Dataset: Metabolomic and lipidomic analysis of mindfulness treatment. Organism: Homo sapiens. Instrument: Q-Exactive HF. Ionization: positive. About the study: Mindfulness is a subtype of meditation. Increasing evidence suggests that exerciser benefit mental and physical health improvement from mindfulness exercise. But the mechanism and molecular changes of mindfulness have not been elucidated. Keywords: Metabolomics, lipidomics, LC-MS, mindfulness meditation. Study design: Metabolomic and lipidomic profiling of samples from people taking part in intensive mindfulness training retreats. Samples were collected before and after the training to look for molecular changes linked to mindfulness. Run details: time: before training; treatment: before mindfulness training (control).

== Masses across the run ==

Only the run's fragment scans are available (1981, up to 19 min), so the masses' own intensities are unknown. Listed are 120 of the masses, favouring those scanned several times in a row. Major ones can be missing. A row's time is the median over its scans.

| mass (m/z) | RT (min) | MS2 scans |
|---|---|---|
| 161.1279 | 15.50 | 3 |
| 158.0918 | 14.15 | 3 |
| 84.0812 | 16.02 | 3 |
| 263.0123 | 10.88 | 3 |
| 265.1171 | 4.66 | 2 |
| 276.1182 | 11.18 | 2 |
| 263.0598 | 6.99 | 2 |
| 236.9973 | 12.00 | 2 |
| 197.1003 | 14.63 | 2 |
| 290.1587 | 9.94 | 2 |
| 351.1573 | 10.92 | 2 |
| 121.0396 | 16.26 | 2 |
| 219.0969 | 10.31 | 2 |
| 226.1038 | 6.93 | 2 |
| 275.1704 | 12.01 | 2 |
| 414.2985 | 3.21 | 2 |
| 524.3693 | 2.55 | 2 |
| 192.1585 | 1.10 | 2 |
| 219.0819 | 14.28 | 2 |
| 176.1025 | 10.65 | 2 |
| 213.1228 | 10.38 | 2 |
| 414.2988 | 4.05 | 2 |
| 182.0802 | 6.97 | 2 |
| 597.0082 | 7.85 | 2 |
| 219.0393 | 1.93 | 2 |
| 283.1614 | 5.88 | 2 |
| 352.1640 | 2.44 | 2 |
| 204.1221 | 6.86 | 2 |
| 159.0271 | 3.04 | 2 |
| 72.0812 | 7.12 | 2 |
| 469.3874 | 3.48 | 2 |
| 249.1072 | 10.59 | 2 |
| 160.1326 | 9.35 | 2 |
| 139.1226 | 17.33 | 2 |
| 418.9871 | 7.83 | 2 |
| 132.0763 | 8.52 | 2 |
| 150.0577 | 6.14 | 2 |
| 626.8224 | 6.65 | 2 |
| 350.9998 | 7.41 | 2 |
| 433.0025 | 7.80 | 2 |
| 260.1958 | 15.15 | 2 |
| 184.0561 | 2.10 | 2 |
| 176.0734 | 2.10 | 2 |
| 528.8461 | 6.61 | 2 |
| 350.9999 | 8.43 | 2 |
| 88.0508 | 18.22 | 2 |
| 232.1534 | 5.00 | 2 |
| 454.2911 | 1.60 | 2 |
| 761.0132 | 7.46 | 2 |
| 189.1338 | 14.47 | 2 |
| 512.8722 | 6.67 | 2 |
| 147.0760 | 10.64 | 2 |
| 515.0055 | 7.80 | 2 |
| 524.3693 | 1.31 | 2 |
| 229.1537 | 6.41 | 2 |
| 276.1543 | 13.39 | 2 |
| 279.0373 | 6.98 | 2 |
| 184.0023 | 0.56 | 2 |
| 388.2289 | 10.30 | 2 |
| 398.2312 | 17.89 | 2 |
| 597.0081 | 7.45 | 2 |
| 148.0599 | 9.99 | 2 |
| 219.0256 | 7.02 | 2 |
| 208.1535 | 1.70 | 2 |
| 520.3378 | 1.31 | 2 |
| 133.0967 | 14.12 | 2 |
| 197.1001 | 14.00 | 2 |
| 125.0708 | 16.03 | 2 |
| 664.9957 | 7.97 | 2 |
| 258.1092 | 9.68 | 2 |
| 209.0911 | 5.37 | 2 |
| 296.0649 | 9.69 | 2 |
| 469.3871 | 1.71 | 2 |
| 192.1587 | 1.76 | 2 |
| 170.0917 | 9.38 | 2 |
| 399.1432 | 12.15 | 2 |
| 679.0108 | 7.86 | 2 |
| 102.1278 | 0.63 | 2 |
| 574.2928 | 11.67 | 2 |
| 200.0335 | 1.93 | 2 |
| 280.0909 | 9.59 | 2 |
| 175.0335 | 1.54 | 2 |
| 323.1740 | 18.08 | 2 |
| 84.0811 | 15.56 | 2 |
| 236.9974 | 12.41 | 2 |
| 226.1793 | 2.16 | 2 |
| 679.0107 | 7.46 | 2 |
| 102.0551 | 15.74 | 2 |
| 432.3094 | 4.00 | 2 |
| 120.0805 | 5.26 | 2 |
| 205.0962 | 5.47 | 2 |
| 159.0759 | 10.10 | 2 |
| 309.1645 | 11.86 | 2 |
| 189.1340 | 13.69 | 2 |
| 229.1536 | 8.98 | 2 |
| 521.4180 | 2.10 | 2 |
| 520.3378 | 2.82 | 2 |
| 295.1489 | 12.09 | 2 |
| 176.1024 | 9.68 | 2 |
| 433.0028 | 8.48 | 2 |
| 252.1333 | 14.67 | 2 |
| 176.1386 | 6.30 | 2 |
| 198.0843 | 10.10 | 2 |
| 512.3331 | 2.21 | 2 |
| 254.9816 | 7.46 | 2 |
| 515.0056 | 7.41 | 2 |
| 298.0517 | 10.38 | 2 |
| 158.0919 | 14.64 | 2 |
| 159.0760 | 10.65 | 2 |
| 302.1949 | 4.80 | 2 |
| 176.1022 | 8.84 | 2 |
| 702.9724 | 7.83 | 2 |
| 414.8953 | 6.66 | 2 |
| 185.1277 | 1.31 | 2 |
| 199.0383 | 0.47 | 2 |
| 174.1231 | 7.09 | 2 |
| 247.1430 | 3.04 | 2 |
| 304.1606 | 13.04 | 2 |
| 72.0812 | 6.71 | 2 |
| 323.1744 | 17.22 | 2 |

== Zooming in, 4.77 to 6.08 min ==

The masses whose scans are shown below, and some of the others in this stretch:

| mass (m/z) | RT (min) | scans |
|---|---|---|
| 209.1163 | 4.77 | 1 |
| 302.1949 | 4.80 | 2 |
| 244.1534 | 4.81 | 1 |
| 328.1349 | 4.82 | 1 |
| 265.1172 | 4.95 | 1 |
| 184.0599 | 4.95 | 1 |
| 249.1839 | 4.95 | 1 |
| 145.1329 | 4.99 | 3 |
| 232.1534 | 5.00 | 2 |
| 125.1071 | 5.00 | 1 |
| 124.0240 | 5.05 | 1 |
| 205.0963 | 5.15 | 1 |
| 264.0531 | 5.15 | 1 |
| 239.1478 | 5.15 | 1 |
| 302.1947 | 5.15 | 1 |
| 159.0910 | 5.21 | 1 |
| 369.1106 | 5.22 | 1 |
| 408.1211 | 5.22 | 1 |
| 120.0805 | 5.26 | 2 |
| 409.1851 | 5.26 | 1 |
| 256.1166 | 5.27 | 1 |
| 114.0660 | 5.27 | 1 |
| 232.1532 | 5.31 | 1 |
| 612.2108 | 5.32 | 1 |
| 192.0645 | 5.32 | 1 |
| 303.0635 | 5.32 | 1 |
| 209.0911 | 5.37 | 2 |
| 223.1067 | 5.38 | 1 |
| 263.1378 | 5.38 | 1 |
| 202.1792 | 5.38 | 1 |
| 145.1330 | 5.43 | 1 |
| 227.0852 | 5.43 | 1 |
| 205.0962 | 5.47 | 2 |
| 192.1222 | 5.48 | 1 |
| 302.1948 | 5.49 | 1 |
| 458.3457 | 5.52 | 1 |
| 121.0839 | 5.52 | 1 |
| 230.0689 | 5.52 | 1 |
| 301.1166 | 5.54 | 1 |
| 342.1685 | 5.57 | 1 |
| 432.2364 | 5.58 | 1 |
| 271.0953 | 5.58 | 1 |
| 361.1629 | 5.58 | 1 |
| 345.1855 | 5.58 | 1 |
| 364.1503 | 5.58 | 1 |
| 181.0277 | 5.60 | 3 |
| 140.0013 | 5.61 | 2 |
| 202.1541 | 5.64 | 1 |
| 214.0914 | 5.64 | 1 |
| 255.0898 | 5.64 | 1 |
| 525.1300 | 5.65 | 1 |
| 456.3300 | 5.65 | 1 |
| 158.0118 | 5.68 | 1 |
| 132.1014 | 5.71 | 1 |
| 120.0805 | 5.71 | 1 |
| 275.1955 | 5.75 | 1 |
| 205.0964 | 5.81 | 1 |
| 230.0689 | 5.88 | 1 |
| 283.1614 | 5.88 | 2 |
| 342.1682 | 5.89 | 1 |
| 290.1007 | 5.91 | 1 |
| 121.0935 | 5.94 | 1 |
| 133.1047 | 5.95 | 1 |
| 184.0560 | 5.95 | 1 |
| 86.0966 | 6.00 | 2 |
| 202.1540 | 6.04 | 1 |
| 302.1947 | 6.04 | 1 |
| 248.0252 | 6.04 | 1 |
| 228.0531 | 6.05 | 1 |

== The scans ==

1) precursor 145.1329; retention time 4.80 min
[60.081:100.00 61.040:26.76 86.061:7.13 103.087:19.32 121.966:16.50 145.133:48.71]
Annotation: [M+H]+ of C7H16N2O; a weak lead is 1,3-Dipropan-2-ylurea, CC(C)NC(=O)NC(C)C or something close to it. Likely class: Organic carbonic acids and derivatives.
Chance of each structure for C7H16N2O [M+H]+:
  40% 1,3-Dipropan-2-ylurea, CC(C)NC(=O)NC(C)C
  60% none of these
Peak assignments:
  145.133 precursor
  103.087 C4H11N2O+
  86.061 C4H8NO+
  60.081 C3H10N+

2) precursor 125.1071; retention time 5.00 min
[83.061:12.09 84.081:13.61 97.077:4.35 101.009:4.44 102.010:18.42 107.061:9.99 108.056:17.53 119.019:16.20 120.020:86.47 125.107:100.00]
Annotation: Best ion formula, uncertain: C7H13N2+. The call may need more than this one scan.

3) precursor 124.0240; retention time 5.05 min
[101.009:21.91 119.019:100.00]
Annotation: Probably not a sample metabolite as such: magnesium adduct ion, MgC4H6NO2+. A better scan would help confirm this.

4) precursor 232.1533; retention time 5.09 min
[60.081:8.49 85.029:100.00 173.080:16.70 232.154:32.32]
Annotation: The ion is C11H22NO4+. Likely class: Fatty Acyls.
Peak assignments:
  232.154 precursor
  173.080 C8H13O4+
  85.029 C4H5O2+
  60.081 C3H10N+

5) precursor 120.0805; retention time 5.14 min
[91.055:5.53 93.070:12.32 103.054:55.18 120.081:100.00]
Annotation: The ion is C8H10N+.
Peak assignments:
  120.081 precursor
  103.054 C8H7+
  93.070 C7H9+
  91.055 C7H7+

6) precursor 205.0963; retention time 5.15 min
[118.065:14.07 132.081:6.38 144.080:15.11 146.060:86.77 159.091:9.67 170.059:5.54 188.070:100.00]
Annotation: C11H12N2O2, seen as [M+H]+. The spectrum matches Tryptophan, NC(Cc1c[nH]c2ccccc12)C(=O)O (MSI level 2). Alternative with the same formula: O=C(O)CNCc1c[nH]c2ccccc12. (Indoles and derivatives).
Peak assignments:
  188.070 C11H10NO2+
  170.059 C11H8NO+
  159.091 C10H11N2+
  146.060 C9H8NO+
  144.080 C10H10N+
  132.081 C9H10N+
  118.065 C8H8N+

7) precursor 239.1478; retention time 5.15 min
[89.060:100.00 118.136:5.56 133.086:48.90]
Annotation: Tentatively pentaethylene glycol, OCCOCCOCCOCCOCCO (C10H22O6, [M+H]+).
Chance of each structure for C10H22O6 [M+H]+:
  62% pentaethylene glycol, OCCOCCOCCOCCOCCO
  5% COCC(O)COCCOCCOCCO
  33% none of these
Peak assignments:
  133.086 C6H13O3+
  89.060 C4H9O2+

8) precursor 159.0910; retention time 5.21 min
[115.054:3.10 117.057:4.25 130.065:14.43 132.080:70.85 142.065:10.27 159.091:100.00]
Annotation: Likely formula C10H10N2 ([M+H]+, ion C10H11N2+).
Chance of each structure for C10H10N2 [M+H]+:
  15% 1,2,3,4-tetrahydropyrrolo[2,3-b]indole, c1ccc2c3c([nH]c2c1)NCC3
  85% none of these
Peak assignments:
  159.091 precursor
  142.065 C10H8N+
  132.080 C9H10N+
  130.065 C9H8N+
  115.054 C9H7+

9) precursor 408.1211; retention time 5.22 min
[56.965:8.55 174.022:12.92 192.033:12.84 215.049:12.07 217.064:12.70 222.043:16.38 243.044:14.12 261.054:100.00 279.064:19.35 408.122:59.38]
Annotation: Formula candidates: C18H22N3O6S+, score 0.87. Top candidate: [M+H]+ of C18H21N3O6S. Under C18H22N3O6S+: assigned ions: 222.043 C7H12NO5S+, 192.033 C6H10NO4S+, 174.022 C6H8NO3S+.

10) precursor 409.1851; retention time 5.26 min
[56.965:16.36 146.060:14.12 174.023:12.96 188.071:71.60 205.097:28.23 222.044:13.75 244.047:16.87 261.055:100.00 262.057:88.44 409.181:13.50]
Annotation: Tentatively Tryptophan, NC(Cc1c[nH]c2ccccc12)C(=O)O (C11H12N2O2, [2M+H]+). This ion alone may not settle the call.
Peak assignments:
  261.055 C17H9O3+
  244.047 C12H8N2O4+•
  205.097 C11H13N2O2+
  188.071 C11H10NO2+
  146.060 C9H8NO+

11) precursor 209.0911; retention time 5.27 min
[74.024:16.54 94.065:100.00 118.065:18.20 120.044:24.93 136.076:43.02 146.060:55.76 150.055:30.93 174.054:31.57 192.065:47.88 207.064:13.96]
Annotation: [M+H]+, C10H12N2O3, Nc1ccccc1C(=O)CC(N)C(=O)O, Kynurenine [level 2]. Class: Organooxygen compounds.
Peak assignments:
  192.065 C10H10NO3+
  174.054 C10H8NO2+
  150.055 C8H8NO2+
  146.060 C9H8NO+
  136.076 C8H10NO+ from *CC(=O)c1ccccc1N
  120.044 C7H6NO+ from *C(=O)c1ccccc1N
  118.065 C8H8N+
  94.065 C6H8N+ from *c1ccccc1N
  74.024 C2H4NO2+

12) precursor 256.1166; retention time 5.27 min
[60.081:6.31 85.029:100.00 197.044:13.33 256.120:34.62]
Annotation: The ion is C12H18NO5+.
Peak assignments:
  256.120 precursor
  197.044 C9H9O5+
  85.029 C4H5O2+
  60.081 C3H10N+

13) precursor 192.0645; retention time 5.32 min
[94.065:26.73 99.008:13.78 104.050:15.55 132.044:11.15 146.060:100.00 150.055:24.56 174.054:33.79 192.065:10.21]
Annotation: Comes out with scan 11, and together they fit one molecule, C10H12N2O3, as [M+H]+ there and [M+H-NH3]+ here. That would make the ion C10H10NO3+.
Peak assignments:
  192.065 precursor
  174.054 C10H8NO2+
  150.055 C8H8NO2+
  146.060 C9H8NO+
  132.044 C8H6NO+
  104.050 C7H6N+
  99.008 C4H3O3+
  94.065 C6H8N+

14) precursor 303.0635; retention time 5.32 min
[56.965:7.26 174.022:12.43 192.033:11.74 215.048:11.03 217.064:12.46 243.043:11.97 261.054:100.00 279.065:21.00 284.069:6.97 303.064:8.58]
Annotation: Probably not a sample metabolite as such: calcium adduct ion, CaC13H15N2O4+.

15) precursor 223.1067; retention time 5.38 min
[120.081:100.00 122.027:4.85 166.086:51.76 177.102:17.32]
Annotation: Glycyl-phenylalanine, NCC(=O)NC(Cc1ccccc1)C(=O)O or a close isomer (C11H14N2O3, [M+H]+). Likely class: Carboxylic acids and derivatives.
Peak assignments:
  177.102 C10H13N2O+
  166.086 C9H12NO2+
  120.081 C8H10N+

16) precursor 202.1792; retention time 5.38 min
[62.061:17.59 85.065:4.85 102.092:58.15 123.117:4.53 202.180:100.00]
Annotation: [M+H]+ of C11H23NO2; a weak lead is 4-Hydroxy-1-(2-hydroxyethyl)-2,2,6,6-tetramethylpiperidine, CC1(C)CC(O)CC(C)(C)N1CCO or something close to it. Likely class: Piperidines.
Chance of each structure for C11H23NO2 [M+H]+:
  39% 4-Hydroxy-1-(2-hydroxyethyl)-2,2,6,6-tetramethylpiperidine, CC1(C)CC(O)CC(C)(C)N1CCO
  4% 1-(2-hydroxyethyl)-2,2,5,6-tetramethylpiperidin-4-ol, CC1C(O)CC(C)(C)N(CCO)C1C
  4% 1-(2-hydroxyethyl)-2,2,5,5-tetramethylpiperidin-4-ol, CC1(C)CN(CCO)C(C)(C)CC1O
  53% none of these
Peak assignments:
  202.180 precursor
  123.117 C9H15+
  102.092 C5H12NO+
  85.065 C5H9O+
  62.061 C2H8NO+

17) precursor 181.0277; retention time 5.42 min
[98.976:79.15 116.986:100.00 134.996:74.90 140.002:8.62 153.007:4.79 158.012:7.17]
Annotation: Probably not a sample metabolite as such: calcium adduct ion, CaC6H9N2O2+.

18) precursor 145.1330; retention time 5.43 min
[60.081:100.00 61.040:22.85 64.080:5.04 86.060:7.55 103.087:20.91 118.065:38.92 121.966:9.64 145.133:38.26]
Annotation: [M+H]+ of C7H16N2O; a weak lead is 1,3-Dipropan-2-ylurea, CC(C)NC(=O)NC(C)C or something close to it. Likely class: Organic carbonic acids and derivatives.
Chance of each structure for C7H16N2O [M+H]+:
  39% 1,3-Dipropan-2-ylurea, CC(C)NC(=O)NC(C)C
  61% none of these
Peak assignments:
  145.133 precursor
  103.087 C4H11N2O+
  86.060 C4H8NO+
  60.081 C3H10N+

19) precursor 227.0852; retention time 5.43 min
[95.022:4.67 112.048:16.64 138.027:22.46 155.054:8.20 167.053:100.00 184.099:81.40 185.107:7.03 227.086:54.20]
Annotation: Reads as siloxane background ion.

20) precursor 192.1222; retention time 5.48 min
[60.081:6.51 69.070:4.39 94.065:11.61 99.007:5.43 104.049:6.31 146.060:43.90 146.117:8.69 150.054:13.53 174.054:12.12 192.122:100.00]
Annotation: Best ion formula, uncertain: C8H18NO4+. The call may need more than this one scan.

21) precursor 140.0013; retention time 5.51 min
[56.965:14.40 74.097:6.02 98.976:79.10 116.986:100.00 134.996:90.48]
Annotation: Reads as inorganic or metal-containing ion.

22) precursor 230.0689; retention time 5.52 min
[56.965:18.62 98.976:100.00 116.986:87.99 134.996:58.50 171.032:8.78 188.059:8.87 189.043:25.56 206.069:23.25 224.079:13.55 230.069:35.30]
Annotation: Probably not a sample metabolite as such: calcium adduct ion, CaC8H16NO4+.

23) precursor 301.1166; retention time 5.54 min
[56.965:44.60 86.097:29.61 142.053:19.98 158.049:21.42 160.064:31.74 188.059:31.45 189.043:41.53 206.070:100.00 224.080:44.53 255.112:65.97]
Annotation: Mass differences fit CH2O2 to 255.112. Small ions: 86.097 C5H12N+.

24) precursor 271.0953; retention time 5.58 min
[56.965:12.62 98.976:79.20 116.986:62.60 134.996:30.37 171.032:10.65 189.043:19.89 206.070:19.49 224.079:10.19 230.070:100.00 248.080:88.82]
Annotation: Probably not a sample metabolite as such: calcium adduct ion, CaC10H19N2O4+.

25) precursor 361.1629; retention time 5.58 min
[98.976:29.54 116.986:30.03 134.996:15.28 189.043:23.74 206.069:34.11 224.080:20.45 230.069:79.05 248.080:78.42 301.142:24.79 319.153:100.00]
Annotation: Probably not a sample metabolite as such: calcium adduct ion, CaC14H29N2O6+.

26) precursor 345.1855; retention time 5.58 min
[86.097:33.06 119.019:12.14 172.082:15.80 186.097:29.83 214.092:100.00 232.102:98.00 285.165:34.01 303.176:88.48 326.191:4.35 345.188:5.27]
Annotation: Mass differences fit C2H2O to 303.176, C2H4O2 to 285.165. Small ions: 86.097 C5H12N+.

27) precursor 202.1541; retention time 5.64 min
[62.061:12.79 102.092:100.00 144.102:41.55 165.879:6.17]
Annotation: Best ion formula, uncertain: C9H20N3O2+. A better scan would help confirm this.
Peak assignments:
  144.102 C7H14NO2+
  102.092 C5H12NO+
  62.061 C2H8NO+

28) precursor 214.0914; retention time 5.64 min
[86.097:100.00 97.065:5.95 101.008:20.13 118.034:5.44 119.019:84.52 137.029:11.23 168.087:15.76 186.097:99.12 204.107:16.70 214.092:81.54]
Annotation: Mass differences fit CO to 186.097, CH2O2 to 168.087. Small ions: 97.065 C6H9O+, 86.097 C5H12N+.

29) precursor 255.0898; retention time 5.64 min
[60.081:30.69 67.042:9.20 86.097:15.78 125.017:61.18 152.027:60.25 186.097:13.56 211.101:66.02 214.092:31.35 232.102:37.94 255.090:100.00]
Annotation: Formula candidates: C10H15N4O2S+, score 0.09. Mass differences fit CO2 to 211.101. Small ions: 86.097 C5H12N+.

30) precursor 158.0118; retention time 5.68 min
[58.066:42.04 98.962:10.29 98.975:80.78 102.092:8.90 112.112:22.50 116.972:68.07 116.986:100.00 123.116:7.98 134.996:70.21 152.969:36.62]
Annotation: Reads as inorganic or metal-containing ion.

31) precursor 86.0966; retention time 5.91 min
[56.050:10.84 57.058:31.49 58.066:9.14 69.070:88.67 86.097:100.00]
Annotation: Mass differences fit NH3 to 69.070, C2H4 to 58.066. Small ions: 69.070 C5H9+.

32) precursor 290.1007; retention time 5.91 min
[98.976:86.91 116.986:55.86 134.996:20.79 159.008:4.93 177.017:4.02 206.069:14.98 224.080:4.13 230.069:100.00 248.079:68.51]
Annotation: Probably not a sample metabolite as such: calcium adduct ion, CaC9H20N3O5+.

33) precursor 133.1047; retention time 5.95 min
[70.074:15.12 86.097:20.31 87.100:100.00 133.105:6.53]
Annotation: The ion is C6H14NO2+. What was isolated is the M+1 isotope of that ion.

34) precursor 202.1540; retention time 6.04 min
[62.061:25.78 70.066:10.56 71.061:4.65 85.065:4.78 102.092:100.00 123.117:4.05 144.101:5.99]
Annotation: Best ion formula, uncertain: C9H20N3O2+.
Peak assignments:
  144.101 C7H14NO2+
  102.092 C5H12NO+
  85.065 C5H9O+
  71.061 C3H7N2+
  70.066 C4H8N+
  62.061 C2H8NO+

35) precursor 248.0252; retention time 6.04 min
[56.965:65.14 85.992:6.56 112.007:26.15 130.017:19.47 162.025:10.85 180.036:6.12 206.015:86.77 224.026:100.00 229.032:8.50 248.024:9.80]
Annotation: Probably not a sample metabolite as such: calcium adduct ion, CaC7H14NO4S+.

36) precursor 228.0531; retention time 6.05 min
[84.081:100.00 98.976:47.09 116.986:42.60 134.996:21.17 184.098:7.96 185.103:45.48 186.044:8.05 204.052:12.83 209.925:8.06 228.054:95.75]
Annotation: Small ions: 84.081 C5H10N+.

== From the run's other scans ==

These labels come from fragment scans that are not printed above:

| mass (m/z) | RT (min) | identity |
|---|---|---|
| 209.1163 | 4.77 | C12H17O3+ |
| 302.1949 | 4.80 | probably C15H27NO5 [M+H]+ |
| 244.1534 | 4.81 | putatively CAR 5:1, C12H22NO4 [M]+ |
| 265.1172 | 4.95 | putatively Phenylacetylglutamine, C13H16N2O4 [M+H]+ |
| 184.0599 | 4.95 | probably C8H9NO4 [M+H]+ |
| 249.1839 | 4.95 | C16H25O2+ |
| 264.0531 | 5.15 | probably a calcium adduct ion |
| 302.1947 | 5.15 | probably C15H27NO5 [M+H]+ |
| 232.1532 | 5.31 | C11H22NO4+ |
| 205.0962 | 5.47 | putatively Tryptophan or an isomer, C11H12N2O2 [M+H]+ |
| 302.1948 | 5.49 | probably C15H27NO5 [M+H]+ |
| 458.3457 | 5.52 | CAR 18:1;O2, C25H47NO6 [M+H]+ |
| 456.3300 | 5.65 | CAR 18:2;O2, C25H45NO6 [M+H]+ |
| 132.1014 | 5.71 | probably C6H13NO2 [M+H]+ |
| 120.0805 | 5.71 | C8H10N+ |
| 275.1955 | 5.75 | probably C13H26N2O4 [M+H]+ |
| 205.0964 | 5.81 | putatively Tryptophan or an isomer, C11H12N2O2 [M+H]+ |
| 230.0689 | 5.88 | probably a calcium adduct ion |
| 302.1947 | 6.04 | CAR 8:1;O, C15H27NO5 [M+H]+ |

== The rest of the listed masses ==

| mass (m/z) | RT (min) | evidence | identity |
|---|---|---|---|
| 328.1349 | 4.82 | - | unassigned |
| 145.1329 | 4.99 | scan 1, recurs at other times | tentatively 1,3-Dipropan-2-ylurea or an isomer, C7H16N2O [M+H]+, usually a lab contaminant (perhaps background, or a peak's tail) |
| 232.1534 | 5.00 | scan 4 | C11H22NO4+ |
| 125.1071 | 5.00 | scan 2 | tentatively C7H13N2+ |
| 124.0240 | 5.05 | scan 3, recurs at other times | probably a magnesium adduct ion (perhaps background, or a peak's tail) |
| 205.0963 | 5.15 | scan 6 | putatively Tryptophan or an isomer, C11H12N2O2 [M+H]+ |
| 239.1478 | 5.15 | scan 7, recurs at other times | tentatively pentaethylene glycol, C10H22O6 [M+H]+, usually a lab contaminant (perhaps background, or a peak's tail) |
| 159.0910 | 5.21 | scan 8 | probably C10H10N2 [M+H]+ |
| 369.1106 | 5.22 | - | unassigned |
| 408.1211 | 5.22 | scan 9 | unassigned |
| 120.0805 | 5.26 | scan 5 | C8H10N+ |
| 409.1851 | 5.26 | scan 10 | tentatively Tryptophan, C11H12N2O2 [2M+H]+ |
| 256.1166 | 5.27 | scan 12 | C12H18NO5+ |
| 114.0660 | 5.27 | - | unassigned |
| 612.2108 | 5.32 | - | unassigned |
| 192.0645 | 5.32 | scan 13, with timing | probably [M+H-NH3]+ of the molecule that gives 209.0911 (putatively Kynurenine) |
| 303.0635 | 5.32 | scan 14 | probably a calcium adduct ion |
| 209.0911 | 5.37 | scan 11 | putatively Kynurenine, C10H12N2O3 [M+H]+ |
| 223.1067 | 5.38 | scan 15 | Glycyl-phenylalanine or an isomer, C11H14N2O3 [M+H]+ |
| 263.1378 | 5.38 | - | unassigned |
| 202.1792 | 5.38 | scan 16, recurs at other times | tentatively 4-Hydroxy-1-(2-hydroxyethyl)-2,2,6,6-tetramethylpiperidine or an isomer, C11H23NO2 [M+H]+, usually a lab contaminant (perhaps background, or a peak's tail) |
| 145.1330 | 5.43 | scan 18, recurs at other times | tentatively 1,3-Dipropan-2-ylurea or an isomer, C7H16N2O [M+H]+, usually a lab contaminant (perhaps background, or a peak's tail) |
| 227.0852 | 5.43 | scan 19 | probably a siloxane background ion |
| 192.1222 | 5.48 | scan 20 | tentatively C8H18NO4+ |
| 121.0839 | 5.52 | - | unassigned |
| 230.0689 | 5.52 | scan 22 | probably a calcium adduct ion |
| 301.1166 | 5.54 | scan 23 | unassigned |
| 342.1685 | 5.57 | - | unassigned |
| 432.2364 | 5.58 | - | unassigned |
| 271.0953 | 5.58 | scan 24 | probably a calcium adduct ion |
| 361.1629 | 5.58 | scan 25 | probably a calcium adduct ion |
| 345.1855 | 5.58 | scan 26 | unassigned |
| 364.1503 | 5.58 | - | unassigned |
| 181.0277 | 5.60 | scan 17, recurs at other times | probably a calcium adduct ion (perhaps background, or a peak's tail) |
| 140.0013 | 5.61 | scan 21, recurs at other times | probably an inorganic or metal-containing ion (perhaps background, or a peak's tail) |
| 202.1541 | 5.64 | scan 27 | tentatively C9H20N3O2+ |
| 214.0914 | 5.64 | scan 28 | unassigned |
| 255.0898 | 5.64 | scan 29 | unassigned |
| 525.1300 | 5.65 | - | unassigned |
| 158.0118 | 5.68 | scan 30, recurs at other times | probably an inorganic or metal-containing ion (perhaps background, or a peak's tail) |
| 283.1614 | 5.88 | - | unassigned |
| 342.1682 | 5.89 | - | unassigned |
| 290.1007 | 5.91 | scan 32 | probably a calcium adduct ion |
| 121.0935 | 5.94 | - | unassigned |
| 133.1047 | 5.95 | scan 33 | perhaps an isotope peak of C6H14NO2+ |
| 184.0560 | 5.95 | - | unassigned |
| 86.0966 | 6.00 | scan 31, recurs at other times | unassigned (perhaps background, or a peak's tail) |
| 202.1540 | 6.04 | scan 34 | tentatively C9H20N3O2+ |
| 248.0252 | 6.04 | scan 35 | probably a calcium adduct ion |
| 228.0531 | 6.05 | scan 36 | unassigned |

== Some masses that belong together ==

- At 5.37 min, 2 masses probably come from one molecule, putatively Kynurenine (C10H12N2O3): 209.0911 [M+H]+ and 192.0645 [M+H-NH3]+.